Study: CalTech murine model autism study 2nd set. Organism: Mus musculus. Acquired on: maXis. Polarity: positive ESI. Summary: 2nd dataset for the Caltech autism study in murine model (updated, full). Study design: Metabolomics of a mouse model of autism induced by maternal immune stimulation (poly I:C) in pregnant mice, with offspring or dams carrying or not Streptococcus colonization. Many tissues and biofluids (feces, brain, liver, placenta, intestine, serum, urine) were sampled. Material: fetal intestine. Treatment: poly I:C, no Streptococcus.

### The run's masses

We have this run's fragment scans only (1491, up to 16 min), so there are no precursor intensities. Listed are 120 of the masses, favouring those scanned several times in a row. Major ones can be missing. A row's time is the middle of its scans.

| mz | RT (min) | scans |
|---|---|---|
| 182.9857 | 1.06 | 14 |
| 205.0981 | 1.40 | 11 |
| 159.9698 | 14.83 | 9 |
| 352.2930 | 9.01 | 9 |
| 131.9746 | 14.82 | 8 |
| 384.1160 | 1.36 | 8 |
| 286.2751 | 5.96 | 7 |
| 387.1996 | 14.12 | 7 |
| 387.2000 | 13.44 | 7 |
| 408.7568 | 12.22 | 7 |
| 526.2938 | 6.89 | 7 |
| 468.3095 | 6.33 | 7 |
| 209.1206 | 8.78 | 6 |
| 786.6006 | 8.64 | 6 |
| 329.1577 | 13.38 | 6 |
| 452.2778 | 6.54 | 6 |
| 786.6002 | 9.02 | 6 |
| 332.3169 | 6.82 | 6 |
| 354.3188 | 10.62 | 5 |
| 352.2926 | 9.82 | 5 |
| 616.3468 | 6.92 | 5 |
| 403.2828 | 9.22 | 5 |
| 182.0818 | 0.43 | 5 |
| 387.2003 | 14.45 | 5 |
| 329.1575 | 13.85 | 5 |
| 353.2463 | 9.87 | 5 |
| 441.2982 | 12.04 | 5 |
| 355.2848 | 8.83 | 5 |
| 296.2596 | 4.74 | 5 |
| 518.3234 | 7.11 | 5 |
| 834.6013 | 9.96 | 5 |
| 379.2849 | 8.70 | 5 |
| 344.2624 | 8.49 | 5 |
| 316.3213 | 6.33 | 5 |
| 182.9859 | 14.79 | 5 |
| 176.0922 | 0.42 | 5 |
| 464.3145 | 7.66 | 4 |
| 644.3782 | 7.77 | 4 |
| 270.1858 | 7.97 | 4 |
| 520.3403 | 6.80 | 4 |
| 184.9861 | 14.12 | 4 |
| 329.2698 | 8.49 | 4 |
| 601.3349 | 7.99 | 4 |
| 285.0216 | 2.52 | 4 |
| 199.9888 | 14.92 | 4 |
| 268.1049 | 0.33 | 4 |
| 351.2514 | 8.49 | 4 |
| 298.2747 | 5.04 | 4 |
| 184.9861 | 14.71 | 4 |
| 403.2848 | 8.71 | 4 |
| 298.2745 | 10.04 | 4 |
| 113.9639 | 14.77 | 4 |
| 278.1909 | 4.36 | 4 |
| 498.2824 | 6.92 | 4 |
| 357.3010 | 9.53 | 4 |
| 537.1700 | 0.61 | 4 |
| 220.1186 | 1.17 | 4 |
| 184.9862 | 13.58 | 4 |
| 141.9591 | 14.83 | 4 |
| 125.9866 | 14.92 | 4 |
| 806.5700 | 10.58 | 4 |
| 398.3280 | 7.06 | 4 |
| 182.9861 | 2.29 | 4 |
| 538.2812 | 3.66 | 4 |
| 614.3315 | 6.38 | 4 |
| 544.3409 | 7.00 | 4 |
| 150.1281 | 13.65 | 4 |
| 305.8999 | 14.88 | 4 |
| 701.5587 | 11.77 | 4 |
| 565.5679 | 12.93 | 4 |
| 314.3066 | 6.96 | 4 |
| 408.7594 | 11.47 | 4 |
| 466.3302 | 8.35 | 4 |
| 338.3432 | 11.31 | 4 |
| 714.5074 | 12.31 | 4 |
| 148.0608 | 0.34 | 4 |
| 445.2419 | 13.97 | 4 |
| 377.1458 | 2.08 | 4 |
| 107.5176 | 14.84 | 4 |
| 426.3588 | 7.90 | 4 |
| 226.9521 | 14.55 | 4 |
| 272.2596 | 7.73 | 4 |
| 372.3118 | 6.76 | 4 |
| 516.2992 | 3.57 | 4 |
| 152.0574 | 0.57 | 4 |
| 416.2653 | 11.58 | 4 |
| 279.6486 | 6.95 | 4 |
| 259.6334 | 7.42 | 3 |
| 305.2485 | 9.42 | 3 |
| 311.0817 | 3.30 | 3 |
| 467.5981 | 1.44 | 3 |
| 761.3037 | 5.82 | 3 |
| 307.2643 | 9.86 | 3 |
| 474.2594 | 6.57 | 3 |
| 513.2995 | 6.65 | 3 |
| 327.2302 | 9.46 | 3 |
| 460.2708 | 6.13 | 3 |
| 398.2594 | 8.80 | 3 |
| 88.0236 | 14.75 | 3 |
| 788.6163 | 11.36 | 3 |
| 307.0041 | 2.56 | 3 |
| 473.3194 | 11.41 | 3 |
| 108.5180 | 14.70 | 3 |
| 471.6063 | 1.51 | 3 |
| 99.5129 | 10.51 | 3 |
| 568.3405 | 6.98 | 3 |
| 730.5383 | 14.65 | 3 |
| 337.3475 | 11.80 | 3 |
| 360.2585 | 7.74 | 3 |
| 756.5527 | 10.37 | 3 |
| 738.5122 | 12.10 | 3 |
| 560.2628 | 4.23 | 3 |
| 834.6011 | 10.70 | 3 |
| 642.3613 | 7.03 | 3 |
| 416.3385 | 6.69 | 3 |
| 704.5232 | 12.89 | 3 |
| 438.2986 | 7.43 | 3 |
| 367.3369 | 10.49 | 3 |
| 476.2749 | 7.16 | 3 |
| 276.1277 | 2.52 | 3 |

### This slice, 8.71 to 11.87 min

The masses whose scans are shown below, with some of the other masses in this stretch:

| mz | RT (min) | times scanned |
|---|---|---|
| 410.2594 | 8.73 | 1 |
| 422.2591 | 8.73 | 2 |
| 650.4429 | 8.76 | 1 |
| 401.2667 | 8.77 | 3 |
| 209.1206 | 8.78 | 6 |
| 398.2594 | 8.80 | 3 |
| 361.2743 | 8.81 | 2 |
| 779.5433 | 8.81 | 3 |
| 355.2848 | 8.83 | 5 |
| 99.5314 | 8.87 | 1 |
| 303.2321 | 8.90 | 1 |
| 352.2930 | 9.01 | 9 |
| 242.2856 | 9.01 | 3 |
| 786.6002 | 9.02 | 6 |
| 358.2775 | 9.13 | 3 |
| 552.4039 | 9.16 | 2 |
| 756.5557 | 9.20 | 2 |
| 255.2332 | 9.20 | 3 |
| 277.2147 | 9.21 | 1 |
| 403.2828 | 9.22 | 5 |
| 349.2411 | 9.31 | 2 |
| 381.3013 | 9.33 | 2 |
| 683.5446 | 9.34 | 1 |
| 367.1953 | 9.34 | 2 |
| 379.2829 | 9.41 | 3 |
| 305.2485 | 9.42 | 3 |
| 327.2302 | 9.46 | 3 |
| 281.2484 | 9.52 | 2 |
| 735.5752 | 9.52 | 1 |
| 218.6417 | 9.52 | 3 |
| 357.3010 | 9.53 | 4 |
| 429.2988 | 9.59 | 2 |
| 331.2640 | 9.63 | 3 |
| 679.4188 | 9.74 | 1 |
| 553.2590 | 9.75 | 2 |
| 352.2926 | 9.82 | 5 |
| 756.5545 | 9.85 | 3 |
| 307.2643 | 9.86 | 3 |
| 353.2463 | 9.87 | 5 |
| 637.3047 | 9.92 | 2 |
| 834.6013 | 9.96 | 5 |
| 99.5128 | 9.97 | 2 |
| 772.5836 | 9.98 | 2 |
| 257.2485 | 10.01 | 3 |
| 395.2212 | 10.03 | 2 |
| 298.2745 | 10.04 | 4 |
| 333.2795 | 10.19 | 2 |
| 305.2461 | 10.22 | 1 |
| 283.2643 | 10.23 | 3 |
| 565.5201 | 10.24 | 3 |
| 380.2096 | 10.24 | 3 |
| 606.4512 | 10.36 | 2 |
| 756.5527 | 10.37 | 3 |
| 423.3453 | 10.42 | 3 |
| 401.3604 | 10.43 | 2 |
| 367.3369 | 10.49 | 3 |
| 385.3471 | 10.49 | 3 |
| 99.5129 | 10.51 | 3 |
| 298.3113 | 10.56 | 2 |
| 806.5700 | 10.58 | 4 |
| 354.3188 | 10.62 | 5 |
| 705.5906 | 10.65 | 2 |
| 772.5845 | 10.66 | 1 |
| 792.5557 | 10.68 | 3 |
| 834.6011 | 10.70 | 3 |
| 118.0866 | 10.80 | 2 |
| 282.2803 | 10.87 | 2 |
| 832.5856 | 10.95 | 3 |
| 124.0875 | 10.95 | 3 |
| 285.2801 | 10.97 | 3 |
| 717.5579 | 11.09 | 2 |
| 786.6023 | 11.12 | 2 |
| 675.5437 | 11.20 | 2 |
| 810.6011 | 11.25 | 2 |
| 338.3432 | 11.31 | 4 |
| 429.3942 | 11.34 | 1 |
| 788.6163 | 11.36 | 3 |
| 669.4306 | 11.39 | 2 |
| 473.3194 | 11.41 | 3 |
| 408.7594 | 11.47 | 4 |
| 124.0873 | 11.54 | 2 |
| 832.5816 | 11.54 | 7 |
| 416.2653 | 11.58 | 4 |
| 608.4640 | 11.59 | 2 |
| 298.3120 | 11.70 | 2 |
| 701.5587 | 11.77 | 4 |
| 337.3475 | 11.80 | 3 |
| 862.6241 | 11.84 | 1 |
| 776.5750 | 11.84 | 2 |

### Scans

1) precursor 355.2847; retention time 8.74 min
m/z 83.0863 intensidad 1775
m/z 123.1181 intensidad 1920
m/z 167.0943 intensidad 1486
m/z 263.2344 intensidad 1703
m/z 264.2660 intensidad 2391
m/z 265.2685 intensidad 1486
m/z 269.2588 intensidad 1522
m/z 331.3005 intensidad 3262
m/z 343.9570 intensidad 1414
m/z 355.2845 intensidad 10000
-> Best ion formula, uncertain: C21H39O4+.

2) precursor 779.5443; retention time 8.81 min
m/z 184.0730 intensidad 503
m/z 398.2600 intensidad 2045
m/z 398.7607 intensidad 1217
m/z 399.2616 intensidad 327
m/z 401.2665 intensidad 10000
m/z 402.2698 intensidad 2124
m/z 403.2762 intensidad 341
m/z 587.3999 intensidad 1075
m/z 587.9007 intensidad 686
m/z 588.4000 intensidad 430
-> A weak lead: MG 20:4, C23H38O4, [2M+Na]+. This ion alone may not settle the call.
Fragment ions:
- 401.2665: C23H38NaO4+

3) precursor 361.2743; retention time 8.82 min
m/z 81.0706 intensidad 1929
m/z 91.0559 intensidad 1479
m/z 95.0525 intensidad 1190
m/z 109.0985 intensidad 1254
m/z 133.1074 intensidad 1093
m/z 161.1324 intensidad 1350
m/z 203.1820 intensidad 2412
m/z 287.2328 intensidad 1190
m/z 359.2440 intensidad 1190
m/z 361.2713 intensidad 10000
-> Elutes with scan 2, and the two masses fit one molecule, C23H38O4, as [2M+Na]+ there and [M+H-H2O]+ here. From this scan alone: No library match. No formula scored well. Small ions: 161.1324 C12H17+, 81.0706 C6H9+.

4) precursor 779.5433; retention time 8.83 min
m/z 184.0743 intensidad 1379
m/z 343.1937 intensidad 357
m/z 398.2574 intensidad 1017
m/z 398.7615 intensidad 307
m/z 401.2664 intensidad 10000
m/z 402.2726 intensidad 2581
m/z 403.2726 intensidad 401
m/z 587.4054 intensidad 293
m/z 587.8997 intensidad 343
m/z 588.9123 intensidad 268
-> A weak lead: MG 20:4, C23H38O4, [2M+Na]+. This ion alone may not settle the call.
Fragment ions:
- 401.2664: C23H38NaO4+

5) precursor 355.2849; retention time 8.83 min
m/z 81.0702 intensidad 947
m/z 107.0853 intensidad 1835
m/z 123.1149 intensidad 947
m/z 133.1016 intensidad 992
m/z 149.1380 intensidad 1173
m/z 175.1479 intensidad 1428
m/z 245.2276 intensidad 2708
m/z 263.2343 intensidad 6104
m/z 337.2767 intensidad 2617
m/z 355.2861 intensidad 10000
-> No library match. No formula scored well. Small ions: 133.1016 C10H13+, 107.0853 C8H11+, 81.0702 C6H9+.

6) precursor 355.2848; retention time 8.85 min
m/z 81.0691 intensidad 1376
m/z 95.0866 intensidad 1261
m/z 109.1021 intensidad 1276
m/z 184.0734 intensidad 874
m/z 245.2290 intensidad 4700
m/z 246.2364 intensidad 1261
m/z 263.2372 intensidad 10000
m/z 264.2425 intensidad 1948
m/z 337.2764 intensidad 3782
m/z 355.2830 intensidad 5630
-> Probably MG 18:2, C21H38O4, as [M+H]+.

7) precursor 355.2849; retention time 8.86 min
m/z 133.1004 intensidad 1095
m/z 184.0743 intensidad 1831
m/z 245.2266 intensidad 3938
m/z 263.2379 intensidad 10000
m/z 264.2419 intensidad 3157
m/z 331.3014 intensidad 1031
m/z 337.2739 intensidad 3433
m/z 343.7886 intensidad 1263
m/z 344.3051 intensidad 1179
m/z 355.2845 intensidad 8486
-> Ion C21H39O4+, likely [M+H]+ of C21H38O4; structure open.
Fragment ions:
- 355.2845: C21H39O4+ (precursor)
- 337.2739: C21H37O3+ (loss of H2O)
- 263.2379: C18H31O+ (loss of C3H8O3)
- 245.2266: C18H29+
- 133.1004: C10H13+

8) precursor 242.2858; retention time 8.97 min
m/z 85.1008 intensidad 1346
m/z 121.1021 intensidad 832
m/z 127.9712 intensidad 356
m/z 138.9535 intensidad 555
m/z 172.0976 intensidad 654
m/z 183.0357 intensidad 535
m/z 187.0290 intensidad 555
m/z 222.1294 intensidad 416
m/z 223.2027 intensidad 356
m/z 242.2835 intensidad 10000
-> Best ion formula, uncertain: C16H36N+. This scan alone may not settle the call.

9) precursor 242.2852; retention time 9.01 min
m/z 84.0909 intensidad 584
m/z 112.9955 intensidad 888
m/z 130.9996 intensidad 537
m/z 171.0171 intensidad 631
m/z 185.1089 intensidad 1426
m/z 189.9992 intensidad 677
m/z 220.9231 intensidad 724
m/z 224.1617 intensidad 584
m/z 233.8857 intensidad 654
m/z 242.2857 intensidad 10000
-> Best ion formula, uncertain: C16H36N+. This scan alone may not settle the call.

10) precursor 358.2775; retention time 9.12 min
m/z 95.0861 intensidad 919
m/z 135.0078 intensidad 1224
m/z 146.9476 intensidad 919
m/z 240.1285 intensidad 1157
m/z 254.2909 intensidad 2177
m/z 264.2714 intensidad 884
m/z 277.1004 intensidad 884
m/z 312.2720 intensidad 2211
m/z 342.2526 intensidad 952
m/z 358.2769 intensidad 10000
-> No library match. No formula scored well. Mass differences fit CH2O2 to 312.2720. Small ions: 95.0861 C7H11+.

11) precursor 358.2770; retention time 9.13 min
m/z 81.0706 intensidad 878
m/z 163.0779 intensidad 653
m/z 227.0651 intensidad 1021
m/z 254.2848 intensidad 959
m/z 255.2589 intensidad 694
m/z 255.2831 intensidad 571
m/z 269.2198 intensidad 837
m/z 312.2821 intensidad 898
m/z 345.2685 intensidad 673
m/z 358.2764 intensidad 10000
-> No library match. No formula scored well. Small ions: 81.0706 C6H9+.

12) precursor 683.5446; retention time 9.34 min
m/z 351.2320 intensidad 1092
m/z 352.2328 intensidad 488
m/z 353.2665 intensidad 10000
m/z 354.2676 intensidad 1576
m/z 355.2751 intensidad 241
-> Ion formula C38H76NaO8+; adduct and structure open.
Fragment ions:
- 353.2665: C19H38NaO4+

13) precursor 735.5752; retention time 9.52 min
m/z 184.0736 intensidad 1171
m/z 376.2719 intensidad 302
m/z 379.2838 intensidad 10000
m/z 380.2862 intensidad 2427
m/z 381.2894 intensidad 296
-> Ion formula C42H80NaO8+; adduct and structure open.

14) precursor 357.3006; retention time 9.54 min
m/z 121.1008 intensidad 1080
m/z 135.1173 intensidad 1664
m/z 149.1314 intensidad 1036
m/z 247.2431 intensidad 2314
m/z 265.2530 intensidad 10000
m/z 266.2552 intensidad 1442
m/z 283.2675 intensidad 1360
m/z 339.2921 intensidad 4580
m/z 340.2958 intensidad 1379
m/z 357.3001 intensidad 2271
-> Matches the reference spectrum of MG 18:1: C21H40O4, ion [M+H]+.
Fragment ions:
- 357.3001: C21H41O4+ (precursor)
- 265.2530: C18H33O+ (loss of C3H8O3)
- 247.2431: C18H31+
- 135.1173: C10H15+
- 121.1008: C9H13+

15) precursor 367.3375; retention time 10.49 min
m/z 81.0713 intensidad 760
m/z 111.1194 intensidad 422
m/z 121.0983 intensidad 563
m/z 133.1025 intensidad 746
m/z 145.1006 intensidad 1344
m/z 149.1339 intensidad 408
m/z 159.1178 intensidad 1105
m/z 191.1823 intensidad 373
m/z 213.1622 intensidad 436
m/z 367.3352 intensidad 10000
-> Best ion formula, uncertain: C27H43+.

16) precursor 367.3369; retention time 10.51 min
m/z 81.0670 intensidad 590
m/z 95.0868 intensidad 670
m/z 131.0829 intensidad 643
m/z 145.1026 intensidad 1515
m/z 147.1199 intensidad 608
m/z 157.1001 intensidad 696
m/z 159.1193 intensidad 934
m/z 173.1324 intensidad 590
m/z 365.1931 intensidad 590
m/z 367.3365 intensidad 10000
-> Ion formula C27H43+; adduct and structure open.

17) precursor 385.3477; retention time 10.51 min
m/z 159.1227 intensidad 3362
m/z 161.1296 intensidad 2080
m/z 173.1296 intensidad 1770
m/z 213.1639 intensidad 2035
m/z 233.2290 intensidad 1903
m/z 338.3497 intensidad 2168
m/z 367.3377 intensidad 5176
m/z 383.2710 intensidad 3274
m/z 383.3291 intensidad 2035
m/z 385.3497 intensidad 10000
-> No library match. No formula scored well. Mass differences fit H2O to 367.3377.

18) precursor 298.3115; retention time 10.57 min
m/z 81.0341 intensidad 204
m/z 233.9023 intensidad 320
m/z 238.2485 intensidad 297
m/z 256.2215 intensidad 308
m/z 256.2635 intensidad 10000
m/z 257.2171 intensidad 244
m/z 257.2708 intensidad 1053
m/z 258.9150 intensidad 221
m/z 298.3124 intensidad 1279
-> Ion C19H40NO+, likely [M+H]+ of C19H39NO; structure open.
Chance of each structure for C19H39NO [M+H]+:
- Hexadecanoic acid propylamide, CCCCCCCCCCCCCCCC(=O)NCCC 0.15
- Palmitoylisopropylamide, CCCCCCCCCCCCCCCC(=O)NC(C)C 0.09
- none of these 0.76
Fragment ions:
- 298.3124: C19H40NO+ (precursor)
- 256.2635: C16H34NO+ (loss of C3H6)

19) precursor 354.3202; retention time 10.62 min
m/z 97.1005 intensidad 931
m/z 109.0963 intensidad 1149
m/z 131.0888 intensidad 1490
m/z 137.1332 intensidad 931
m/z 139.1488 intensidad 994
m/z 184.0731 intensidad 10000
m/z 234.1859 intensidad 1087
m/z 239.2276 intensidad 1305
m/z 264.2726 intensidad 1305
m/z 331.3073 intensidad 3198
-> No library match. No formula scored well. Small ions: 139.1488 C10H19+, 137.1332 C10H17+, 97.1005 C7H13+.

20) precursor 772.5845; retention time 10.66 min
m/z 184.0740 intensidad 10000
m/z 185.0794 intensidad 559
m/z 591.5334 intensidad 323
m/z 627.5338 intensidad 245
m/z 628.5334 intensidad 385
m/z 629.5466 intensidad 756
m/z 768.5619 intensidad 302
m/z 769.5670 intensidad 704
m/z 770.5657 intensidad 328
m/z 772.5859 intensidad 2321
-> Ion formula C43H83NO8P+; adduct and structure open.
Fragment ions:
- 772.5859: C43H83NO8P+ (precursor)
- 184.0740: C5H15NO4P+

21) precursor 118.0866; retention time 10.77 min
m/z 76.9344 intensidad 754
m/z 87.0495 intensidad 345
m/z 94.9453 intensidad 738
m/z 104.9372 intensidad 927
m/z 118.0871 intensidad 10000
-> Ion formula C5H12NO2+; adduct and structure open.

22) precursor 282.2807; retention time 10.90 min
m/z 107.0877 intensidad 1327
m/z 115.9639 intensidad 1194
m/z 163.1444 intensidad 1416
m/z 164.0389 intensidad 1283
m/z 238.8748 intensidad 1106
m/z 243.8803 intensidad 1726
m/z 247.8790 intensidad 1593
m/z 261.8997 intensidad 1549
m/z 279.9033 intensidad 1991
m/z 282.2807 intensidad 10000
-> Best ion formula, uncertain: C18H36NO+. This scan alone may not settle the call. Much of the strong signal is not assigned to this ion.

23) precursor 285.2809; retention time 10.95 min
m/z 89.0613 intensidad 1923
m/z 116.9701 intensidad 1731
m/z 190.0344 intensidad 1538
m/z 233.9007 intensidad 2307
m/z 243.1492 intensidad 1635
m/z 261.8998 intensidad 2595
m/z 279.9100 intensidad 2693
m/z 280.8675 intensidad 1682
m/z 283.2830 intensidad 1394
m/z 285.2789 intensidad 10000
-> Best ion formula, uncertain: C18H37O2+. This scan alone may not settle the call. Much of the strong signal is not assigned to this ion.

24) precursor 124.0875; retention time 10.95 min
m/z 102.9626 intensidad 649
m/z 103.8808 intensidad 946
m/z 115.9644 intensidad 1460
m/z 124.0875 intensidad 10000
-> Best ion formula, uncertain: C6H10N3+.

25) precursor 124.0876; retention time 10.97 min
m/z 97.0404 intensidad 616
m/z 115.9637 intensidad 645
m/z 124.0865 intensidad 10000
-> Best ion formula, uncertain: C6H10N3+. This scan alone may not settle the call.

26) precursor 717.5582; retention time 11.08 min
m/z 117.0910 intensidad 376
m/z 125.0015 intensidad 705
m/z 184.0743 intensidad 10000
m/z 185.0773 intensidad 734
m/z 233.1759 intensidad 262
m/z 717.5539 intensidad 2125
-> Best ion formula, uncertain: C39H78N2O7P+.
Fragment ions:
- 717.5539: C39H78N2O7P+ (precursor)
- 184.0743: C5H15NO4P+

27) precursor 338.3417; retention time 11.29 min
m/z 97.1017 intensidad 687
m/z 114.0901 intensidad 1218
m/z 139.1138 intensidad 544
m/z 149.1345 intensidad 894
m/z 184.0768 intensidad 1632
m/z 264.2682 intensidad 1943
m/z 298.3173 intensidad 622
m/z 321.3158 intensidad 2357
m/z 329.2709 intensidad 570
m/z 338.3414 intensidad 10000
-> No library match. Formula candidates: C22H44NO+ 0.87. If right, neutral C22H43NO, [M+H]+. If C22H44NO+: assigned product ions: 321.3158 C22H41O+, 264.2682 C18H34N+, 97.1017 C7H13+. Mass differences fit NH3 to 321.3158.

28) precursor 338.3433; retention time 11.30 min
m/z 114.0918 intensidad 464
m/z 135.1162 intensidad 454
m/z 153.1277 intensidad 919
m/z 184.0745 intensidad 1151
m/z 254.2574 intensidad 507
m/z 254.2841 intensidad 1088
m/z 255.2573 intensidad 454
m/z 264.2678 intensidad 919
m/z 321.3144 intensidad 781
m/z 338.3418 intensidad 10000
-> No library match. No formula scored well. Small ions: 153.1277 C10H17O+, 135.1162 C10H15+, 114.0918 C6H12NO+.

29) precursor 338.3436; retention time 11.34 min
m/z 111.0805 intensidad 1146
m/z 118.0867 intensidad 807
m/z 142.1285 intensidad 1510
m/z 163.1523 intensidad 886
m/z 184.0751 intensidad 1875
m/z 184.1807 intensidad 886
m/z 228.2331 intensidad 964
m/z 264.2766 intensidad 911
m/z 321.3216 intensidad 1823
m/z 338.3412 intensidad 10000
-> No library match. No formula scored well. Small ions: 118.0867 C5H12NO2+.

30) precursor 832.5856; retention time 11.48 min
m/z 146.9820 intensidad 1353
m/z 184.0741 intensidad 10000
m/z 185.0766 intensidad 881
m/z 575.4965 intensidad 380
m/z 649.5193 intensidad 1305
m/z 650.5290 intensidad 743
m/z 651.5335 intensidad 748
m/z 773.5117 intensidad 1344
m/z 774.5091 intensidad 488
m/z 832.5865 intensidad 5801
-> Best ion formula, uncertain: C46H84NNaO8P+. Class: Glycerophospholipids.
Fragment ions:
- 832.5865: C46H84NNaO8P+ (precursor)
- 774.5091: C42H74NNaO8P+ (loss of C4H10)
- 773.5117: C43H75NaO8P+ (loss of C3H9N)
- 146.9820: C2H5NaO4P+

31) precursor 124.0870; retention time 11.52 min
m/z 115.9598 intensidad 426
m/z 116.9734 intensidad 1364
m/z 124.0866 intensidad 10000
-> Best ion formula, uncertain: C6H10N3+. This scan alone may not settle the call.

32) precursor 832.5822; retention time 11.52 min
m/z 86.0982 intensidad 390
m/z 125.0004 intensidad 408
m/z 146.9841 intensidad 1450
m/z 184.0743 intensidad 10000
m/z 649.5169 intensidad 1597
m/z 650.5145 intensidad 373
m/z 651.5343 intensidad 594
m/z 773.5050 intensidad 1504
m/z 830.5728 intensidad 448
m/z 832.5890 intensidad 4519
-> Best ion formula, uncertain: C46H84NNaO8P+.
Fragment ions:
- 832.5890: C46H84NNaO8P+ (precursor)
- 146.9841: C4H4O4P+

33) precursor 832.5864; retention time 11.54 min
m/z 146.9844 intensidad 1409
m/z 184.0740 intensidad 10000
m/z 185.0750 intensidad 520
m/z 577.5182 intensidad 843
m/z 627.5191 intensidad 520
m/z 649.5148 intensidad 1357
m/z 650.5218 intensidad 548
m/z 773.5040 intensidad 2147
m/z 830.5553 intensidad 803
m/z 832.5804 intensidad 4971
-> Best ion formula, uncertain: C46H84NNaO8P+.
Fragment ions:
- 832.5804: C46H84NNaO8P+ (precursor)
- 650.5218: C37H74NNaO4P+
- 146.9844: C4H4O4P+

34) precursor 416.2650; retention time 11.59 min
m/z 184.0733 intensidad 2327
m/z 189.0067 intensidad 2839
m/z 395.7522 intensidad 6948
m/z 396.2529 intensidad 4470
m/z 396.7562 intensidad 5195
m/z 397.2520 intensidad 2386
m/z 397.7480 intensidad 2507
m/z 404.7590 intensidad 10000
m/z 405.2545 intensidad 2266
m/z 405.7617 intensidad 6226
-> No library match. No formula scored well.

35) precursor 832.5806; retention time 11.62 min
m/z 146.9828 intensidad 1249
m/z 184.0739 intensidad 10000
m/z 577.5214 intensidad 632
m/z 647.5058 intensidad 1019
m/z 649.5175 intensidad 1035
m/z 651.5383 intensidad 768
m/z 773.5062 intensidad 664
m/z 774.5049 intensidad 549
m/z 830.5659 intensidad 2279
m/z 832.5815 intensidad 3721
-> Best ion formula, uncertain: C48H83NO8P+. This scan alone may not settle the call.
Fragment ions:
- 832.5815: C48H83NO8P+ (precursor)
- 774.5049: C44H73NO8P+ (loss of C4H10)
- 647.5058: C43H67O4+
- 577.5214: C37H69O4+
- 184.0739: C5H15NO4P+

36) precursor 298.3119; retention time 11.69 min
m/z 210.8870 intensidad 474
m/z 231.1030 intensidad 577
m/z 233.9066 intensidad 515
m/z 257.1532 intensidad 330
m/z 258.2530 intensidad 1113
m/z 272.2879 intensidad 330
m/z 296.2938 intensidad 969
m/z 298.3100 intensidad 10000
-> Best ion formula, uncertain: C19H40NO+.

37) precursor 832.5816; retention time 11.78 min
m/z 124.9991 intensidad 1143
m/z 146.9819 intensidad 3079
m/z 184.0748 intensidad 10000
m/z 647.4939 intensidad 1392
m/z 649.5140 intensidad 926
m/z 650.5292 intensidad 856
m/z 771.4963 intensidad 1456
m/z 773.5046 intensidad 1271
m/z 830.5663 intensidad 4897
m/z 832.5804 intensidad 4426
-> Ion C48H83NO8P+, likely [M+H]+ of C48H82NO8P; structure open. This scan alone may not settle the call.
Fragment ions:
- 832.5804: C48H83NO8P+ (precursor)
- 647.4939: C42H65NO4+•
- 184.0748: C12H10NO+
- 124.9991: C2H6O4P+

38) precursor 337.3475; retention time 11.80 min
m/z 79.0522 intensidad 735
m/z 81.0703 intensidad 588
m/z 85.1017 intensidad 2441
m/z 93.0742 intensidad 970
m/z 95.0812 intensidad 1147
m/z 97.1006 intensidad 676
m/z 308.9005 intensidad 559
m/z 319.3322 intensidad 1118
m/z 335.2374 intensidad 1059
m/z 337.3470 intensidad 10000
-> Best ion formula, uncertain: C23H45O+. This ion alone may not settle the call.

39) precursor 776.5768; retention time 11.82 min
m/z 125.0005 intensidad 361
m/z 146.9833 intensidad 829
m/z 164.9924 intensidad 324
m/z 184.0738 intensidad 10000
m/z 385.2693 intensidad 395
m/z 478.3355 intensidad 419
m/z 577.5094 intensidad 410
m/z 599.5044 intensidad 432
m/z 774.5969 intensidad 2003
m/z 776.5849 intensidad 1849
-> A weak lead: PC 34:1;O, C42H82NO9P, [M+H]+.
Fragment ions:
- 776.5849: C42H83NO9P+ (precursor)
- 599.5044: C39H67O4+
- 184.0738: C5H15NO4P+

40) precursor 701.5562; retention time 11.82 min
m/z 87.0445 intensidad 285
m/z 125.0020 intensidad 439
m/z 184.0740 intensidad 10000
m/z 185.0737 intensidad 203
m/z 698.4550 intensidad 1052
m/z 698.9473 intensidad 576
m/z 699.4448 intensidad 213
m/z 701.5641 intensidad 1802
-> Ion C39H78N2O6P+, likely [M+H]+ of C39H77N2O6P; structure open.
Fragment ions:
- 701.5641: C39H78N2O6P+ (precursor)
- 184.0740: C5H15NO4P+

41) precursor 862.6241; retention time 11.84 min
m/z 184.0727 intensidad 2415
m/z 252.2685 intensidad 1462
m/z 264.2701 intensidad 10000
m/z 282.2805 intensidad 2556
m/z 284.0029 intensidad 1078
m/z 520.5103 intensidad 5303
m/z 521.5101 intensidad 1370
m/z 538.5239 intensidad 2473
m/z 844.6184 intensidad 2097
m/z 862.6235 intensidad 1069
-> Ion C46H88NO13+, likely [M+H]+ of C46H87NO13; structure open.
Fragment ions:
- 862.6235: C46H88NO13+ (precursor)
- 844.6184: C46H86NO12+ (loss of H2O)
- 520.5103: C34H66NO2+
- 284.0029: C10H6NO9+
- 282.2805: C18H36NO+
- 264.2701: C18H34N+
- 252.2685: C17H34N+

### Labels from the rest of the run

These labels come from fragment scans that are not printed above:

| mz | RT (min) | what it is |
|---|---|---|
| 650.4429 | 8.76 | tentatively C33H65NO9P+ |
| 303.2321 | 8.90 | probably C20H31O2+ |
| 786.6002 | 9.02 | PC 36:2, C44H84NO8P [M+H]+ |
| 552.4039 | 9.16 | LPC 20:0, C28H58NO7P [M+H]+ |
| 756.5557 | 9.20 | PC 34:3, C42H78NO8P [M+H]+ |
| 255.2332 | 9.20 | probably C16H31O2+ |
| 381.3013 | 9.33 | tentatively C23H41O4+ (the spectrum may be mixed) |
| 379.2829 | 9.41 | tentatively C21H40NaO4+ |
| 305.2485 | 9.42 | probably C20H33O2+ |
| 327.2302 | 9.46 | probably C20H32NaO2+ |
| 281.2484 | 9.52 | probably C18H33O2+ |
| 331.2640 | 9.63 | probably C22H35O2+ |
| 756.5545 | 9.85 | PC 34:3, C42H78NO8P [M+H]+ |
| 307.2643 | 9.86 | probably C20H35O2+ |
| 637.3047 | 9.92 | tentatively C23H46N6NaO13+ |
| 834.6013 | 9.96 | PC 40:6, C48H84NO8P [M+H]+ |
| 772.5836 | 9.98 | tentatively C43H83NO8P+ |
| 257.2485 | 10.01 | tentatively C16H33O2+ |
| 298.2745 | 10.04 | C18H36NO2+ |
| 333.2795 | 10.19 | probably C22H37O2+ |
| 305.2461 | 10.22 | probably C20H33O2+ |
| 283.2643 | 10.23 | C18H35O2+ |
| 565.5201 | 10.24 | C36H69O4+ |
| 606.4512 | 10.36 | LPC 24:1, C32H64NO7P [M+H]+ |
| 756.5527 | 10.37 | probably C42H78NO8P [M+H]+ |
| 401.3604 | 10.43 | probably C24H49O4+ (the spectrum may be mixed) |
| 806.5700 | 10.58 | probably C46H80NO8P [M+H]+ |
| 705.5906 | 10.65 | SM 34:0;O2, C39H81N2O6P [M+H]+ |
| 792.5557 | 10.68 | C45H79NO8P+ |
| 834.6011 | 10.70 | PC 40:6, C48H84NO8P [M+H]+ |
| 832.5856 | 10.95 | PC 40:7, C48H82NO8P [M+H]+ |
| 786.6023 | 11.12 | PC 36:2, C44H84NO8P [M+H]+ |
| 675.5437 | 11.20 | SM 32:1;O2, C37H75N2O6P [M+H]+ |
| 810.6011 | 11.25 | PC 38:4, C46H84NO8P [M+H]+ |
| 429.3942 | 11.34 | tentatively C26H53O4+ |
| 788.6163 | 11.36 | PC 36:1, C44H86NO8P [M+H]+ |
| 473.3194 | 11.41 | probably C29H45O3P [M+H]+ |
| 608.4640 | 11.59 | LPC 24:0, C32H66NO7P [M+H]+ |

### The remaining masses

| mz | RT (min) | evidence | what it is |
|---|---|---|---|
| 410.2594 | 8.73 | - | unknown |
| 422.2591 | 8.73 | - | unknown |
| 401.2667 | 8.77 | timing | probably [M+Na]+ of the molecule that gives 779.5433 (tentatively MG 20:4) |
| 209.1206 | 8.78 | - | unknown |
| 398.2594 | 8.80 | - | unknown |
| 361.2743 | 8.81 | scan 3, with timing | probably [M+H-H2O]+ of the molecule that gives 779.5433 (tentatively MG 20:4) |
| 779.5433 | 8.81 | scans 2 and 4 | tentatively MG 20:4, C23H38O4 [2M+Na]+ |
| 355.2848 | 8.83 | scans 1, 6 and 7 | likely MG 18:2, C21H38O4 [M+H]+ |
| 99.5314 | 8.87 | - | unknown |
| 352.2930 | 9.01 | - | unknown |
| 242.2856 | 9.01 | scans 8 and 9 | tentatively C16H36N+ |
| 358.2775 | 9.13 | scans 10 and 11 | unknown |
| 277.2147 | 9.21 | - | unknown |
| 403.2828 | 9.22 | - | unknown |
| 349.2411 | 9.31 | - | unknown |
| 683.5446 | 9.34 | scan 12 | C38H76NaO8+ |
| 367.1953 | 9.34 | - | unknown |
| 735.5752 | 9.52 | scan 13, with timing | probably [2M+Na]+ of the molecule that gives 357.3010 (putatively MG 18:1) |
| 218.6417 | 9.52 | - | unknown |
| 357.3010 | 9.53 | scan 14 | putatively MG 18:1, C21H40O4 [M+H]+ |
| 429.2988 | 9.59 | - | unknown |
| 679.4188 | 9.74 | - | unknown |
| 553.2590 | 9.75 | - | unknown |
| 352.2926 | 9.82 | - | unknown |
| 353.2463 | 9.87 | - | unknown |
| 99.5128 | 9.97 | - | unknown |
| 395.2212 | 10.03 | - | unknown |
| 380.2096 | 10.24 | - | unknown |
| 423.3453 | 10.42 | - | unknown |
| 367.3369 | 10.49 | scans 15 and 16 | tentatively C27H43+ |
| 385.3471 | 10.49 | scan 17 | unknown |
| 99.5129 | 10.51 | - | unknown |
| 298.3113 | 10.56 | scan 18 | probably C19H39NO [M+H]+ |
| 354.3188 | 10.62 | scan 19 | unknown |
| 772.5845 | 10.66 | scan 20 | C43H83NO8P+ |
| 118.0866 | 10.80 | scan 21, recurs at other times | probably C5H12NO2+ (perhaps background, or a peak's tail) |
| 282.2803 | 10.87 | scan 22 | tentatively C18H36NO+ (the spectrum may be mixed) |
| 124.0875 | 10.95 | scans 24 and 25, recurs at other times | tentatively C6H10N3+ (perhaps background, or a peak's tail) |
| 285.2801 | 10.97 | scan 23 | tentatively C18H37O2+ (the spectrum may be mixed) |
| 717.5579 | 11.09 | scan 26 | tentatively C39H78N2O7P+ |
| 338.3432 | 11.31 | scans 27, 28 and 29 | unknown |
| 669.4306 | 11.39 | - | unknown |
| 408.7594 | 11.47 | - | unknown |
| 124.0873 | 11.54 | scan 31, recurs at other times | tentatively C6H10N3+ (perhaps background, or a peak's tail) |
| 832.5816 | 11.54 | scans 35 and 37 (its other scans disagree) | probably C48H82NO8P [M+H]+ |
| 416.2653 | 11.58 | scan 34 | unknown |
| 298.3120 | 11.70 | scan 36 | tentatively C19H40NO+ |
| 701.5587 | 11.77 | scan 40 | probably C39H77N2O6P [M+H]+ |
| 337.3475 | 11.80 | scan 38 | tentatively C23H45O+ |
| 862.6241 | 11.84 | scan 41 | probably C46H87NO13 [M+H]+ |
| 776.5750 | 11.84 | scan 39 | tentatively PC 34:1;O, C42H82NO9P [M+H]+ |

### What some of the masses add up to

- At 8.81 min, 3 masses probably come from one molecule, tentatively MG 20:4 (C23H38O4): 779.5433 [2M+Na]+, 401.2667 [M+Na]+ and 361.2743 [M+H-H2O]+.
- At 9.53 min, 2 masses probably come from one molecule, putatively MG 18:1 (C21H40O4): 357.3010 [M+H]+ and 735.5752 [2M+Na]+.